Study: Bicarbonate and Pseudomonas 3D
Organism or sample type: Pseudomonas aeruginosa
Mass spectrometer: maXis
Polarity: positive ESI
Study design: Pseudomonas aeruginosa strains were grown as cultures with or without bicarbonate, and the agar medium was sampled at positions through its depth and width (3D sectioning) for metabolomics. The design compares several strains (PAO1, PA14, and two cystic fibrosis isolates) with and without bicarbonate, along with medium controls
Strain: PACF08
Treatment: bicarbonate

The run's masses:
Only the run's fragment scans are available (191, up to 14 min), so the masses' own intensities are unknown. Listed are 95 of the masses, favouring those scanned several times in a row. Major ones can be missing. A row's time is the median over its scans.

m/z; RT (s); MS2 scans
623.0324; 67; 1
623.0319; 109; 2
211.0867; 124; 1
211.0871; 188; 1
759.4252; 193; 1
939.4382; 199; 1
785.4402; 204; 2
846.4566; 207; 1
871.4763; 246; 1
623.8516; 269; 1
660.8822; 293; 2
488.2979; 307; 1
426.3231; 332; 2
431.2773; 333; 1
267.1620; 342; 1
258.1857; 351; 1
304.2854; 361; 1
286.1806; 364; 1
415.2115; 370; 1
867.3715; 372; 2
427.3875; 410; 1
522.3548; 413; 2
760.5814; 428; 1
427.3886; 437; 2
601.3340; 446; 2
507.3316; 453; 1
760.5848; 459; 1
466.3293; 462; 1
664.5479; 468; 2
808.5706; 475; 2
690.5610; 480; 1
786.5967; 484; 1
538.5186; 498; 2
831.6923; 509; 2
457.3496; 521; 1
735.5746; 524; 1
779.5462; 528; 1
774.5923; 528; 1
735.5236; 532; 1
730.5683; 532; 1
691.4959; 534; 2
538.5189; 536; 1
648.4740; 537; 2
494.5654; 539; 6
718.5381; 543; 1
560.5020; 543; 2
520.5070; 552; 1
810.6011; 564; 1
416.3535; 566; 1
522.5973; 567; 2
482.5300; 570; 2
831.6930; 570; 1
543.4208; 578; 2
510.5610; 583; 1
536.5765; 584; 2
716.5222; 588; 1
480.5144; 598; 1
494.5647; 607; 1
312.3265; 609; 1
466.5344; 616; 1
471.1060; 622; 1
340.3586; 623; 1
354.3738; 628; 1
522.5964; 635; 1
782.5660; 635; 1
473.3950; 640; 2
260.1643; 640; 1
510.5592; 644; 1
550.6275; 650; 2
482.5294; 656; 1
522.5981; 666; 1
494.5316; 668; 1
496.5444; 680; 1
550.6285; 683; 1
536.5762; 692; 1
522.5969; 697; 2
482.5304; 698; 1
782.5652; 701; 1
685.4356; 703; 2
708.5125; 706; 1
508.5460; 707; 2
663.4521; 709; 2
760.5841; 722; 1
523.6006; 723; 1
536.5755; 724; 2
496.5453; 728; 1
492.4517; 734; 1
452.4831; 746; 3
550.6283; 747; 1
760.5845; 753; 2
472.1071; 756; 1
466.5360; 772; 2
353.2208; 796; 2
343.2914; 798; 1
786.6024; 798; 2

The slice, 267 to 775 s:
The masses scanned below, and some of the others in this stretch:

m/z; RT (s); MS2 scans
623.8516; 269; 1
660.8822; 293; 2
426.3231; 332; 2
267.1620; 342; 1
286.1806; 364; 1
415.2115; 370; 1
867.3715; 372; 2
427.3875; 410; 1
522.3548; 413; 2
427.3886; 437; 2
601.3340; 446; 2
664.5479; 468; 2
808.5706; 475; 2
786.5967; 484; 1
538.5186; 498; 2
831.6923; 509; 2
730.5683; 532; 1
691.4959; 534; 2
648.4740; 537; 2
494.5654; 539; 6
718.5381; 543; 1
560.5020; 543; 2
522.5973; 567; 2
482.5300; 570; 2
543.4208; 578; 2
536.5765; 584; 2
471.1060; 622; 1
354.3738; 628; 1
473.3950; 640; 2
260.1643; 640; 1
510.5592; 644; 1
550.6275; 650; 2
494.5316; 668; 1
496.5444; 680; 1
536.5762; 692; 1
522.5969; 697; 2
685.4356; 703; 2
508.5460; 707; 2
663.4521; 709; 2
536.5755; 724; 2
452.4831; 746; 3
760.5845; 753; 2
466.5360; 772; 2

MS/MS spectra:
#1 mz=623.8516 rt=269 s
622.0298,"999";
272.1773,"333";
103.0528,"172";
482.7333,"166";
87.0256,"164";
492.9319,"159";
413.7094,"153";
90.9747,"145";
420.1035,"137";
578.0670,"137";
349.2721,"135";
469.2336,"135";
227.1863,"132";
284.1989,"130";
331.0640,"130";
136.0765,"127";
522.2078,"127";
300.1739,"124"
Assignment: Small ions: 136.0765 C8H10NO+.

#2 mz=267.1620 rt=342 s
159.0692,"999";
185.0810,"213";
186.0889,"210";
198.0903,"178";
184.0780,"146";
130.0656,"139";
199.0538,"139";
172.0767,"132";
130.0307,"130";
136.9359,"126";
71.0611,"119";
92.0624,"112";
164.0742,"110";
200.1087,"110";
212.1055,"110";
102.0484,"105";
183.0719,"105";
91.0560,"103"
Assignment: Small ions: 130.0656 C9H8N+, 71.0611 C3H7N2+.

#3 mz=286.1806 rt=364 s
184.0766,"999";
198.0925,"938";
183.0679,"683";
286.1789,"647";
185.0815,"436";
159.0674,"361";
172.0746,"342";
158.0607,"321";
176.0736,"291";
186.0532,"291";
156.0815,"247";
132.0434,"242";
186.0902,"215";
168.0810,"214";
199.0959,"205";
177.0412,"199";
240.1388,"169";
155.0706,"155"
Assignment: [M+H]+ of C18H23NO2; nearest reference CCCCCC=CCc1c(C)c(O)c2ccccc2[n+]1[O-], or a close isomer.
Peak assignments:
132.0434 C8H6NO+
156.0815 C11H10N+
158.0607 C10H8NO+
159.0674 C10H9NO+•
172.0746 C11H10NO+
183.0679 C12H9NO+•
184.0766 C12H10NO+
186.0532 C11H8NO2+
186.0902 C12H12NO+
198.0925 C13H12NO+
240.1388 C16H18NO+
286.1789 C18H24NO2+ (precursor)

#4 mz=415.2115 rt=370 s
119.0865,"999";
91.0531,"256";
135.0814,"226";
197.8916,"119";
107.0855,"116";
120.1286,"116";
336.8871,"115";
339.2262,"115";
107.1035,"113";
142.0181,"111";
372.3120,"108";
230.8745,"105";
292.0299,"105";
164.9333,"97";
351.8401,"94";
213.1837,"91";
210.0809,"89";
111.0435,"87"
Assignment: Composition C24H31O6+; not identified further.
Peak assignments:
91.0531 C7H7+
107.0855 C8H11+
111.0435 C6H7O2+
119.0865 C9H11+
135.0814 C9H11O+
213.1837 C13H25O2+

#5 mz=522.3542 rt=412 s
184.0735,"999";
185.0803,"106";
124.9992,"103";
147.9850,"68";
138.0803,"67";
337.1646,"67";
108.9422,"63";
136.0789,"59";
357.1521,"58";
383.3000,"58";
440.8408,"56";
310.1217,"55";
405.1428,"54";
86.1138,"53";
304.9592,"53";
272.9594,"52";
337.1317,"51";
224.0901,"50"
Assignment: Composition C26H53NO7P+; not identified further. Class: Glycerophospholipids.
Peak assignments:
124.9992 C2H6O4P+
184.0735 C5H15NO4P+
185.0803 C9H13O4+
224.0901 C11H14NO4+

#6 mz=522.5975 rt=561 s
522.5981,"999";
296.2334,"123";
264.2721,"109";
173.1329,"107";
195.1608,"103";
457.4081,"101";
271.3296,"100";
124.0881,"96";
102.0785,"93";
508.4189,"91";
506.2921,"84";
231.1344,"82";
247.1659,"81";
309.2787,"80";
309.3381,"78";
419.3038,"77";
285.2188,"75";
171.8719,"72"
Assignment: Tentative composition C36H76N+.

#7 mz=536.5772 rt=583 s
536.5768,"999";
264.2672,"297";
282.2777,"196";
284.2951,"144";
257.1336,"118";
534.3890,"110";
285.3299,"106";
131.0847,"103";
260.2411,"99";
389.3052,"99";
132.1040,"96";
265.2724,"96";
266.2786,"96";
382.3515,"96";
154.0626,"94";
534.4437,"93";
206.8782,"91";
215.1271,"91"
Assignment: Tentative composition C36H74NO+.

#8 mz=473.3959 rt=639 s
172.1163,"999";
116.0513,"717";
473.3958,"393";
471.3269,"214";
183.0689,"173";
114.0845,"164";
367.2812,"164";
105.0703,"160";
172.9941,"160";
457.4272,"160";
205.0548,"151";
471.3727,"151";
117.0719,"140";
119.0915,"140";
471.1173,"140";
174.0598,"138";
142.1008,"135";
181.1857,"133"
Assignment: Small ions: 105.0703 C8H9+.

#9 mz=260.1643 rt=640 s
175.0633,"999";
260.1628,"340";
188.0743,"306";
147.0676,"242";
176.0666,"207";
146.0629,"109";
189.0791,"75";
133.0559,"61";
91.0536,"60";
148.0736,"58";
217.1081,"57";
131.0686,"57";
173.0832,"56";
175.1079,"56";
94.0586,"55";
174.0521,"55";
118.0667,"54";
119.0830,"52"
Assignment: Likely formula C16H21NO2 ([M+H]+, ion C16H22NO2+). Class: Quinolines and derivatives.
Peak assignments:
91.0536 C7H7+
147.0676 C9H9NO+•
175.0633 C10H9NO2+•
260.1628 C16H22NO2+ (precursor)
Structure candidates for C16H21NO2 [M+H]+, most likely first:
2-heptyl-3-hydroxy-4(1H)-Quinolone, CCCCCCCc1nc2ccccc2c(O)c1O: 21%
none of these: 79%

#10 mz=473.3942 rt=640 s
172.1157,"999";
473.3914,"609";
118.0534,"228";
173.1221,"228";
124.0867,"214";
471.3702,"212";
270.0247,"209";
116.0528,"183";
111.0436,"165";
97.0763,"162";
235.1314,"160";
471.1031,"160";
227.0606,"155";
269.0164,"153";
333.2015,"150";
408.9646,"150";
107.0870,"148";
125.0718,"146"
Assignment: Small ions: 125.0718 C6H9N2O+, 97.0763 C5H9N2+.

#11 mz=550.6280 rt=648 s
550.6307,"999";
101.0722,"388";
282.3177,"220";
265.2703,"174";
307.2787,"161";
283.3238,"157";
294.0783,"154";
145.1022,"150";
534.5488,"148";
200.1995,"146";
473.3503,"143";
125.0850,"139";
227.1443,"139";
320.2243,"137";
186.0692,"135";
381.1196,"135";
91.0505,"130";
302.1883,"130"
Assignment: Tentative composition C38H80N+. Some main peaks are unassigned, so the spectrum may be mixed.

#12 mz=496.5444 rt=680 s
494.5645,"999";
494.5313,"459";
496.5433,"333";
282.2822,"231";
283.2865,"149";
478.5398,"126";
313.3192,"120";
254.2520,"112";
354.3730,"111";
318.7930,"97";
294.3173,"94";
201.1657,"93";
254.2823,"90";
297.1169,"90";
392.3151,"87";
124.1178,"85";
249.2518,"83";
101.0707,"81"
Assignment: Tentative composition C33H70NO+.

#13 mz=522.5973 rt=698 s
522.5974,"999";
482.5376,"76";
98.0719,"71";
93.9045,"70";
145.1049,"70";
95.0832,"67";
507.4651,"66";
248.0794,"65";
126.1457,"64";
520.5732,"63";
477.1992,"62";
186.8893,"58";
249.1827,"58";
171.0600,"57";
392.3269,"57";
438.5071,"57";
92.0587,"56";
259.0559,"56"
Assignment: Tentative composition C36H76N+.

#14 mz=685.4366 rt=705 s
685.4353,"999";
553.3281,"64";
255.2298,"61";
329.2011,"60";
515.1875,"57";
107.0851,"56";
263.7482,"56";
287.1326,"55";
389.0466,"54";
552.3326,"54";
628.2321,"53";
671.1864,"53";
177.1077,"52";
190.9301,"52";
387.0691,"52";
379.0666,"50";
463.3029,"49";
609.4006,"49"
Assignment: Composition C42H63NaO4P+; not identified further. Another ion of the same compound would help confirm this.

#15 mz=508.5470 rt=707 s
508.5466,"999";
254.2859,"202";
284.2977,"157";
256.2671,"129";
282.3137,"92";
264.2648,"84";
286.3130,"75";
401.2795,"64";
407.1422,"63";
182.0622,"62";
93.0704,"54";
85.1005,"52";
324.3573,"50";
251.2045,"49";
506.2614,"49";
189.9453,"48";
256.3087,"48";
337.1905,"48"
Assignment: Tentative composition C34H70NO+. A better scan would help confirm this.

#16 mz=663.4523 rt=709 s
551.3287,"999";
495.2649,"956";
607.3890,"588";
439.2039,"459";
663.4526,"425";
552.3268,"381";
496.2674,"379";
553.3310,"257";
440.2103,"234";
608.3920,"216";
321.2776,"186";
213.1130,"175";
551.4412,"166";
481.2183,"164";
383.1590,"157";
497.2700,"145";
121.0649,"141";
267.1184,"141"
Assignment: [M+H]+ of C42H63O4P; best candidate, uncertain: Tris(2,4-di-tert-butylphenyl)phosphate, CC(C)(C)c1ccc(OP(=O)(Oc2ccc(C(C)(C)C)cc2C(C)(C)C)Oc2ccc(C(C)(C)C)cc2C(C)(C)C)c(C(C)(C)C)c1.

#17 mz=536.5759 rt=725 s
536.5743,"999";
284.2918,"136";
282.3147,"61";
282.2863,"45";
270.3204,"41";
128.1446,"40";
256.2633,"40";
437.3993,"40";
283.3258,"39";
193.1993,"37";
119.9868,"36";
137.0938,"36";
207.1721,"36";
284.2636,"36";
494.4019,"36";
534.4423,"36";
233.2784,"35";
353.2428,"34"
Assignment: Tentative composition C36H74NO+. A better scan would help confirm this.

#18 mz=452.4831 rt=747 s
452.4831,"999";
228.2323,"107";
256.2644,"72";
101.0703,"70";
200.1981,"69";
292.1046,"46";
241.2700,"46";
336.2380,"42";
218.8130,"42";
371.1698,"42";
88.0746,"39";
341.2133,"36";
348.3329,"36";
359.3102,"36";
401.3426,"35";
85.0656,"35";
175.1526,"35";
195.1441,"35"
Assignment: Tentative composition C30H62NO+.

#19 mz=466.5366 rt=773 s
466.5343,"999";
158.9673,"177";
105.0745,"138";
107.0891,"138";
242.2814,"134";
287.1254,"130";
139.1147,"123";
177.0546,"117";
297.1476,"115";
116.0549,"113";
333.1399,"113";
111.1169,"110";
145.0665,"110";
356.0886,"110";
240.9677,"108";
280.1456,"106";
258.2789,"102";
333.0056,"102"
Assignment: Tentative composition C32H68N+. A better scan would help confirm this. Some main peaks are unassigned, so the spectrum may be mixed.

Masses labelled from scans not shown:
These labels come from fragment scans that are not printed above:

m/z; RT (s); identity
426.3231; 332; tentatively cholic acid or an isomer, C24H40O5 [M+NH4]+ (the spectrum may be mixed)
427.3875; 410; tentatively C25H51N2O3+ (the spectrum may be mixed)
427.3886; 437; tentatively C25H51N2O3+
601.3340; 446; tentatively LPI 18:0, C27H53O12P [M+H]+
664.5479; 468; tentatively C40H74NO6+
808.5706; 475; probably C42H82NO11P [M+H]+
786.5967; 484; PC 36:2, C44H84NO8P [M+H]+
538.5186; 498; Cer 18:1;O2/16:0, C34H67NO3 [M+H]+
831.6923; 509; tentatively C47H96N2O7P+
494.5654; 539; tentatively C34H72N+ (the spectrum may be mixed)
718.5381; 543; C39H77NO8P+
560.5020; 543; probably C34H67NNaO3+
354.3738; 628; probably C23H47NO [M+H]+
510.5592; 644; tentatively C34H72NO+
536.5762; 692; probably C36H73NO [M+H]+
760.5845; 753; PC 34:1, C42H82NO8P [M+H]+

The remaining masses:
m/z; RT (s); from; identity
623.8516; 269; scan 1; unassigned
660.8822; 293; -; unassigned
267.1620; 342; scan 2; unassigned
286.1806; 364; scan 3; tentatively CCCCCC=CCc1c(C)c(O)c2ccccc2[n+]1[O-] or an isomer, C18H23NO2 [M+H]+
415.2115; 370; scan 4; C24H31O6+
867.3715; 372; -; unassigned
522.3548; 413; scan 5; C26H53NO7P+
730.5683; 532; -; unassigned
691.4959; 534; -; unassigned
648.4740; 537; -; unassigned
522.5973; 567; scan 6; tentatively C36H76N+
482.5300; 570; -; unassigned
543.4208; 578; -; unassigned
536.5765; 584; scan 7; tentatively C36H74NO+
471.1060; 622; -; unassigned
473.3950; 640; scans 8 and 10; unassigned
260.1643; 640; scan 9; probably C16H21NO2 [M+H]+
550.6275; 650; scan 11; tentatively C38H80N+ (the spectrum may be mixed)
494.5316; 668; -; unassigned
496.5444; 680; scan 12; tentatively C33H70NO+
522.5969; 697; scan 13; tentatively C36H76N+
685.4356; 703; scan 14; probably C42H63NaO4P+
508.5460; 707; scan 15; tentatively C34H70NO+
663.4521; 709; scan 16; tentatively Tris(2,4-di-tert-butylphenyl)phosphate, C42H63O4P [M+H]+, usually a lab contaminant
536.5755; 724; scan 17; tentatively C36H74NO+
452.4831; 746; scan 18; tentatively C30H62NO+
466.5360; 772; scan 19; tentatively C32H68N+ (the spectrum may be mixed)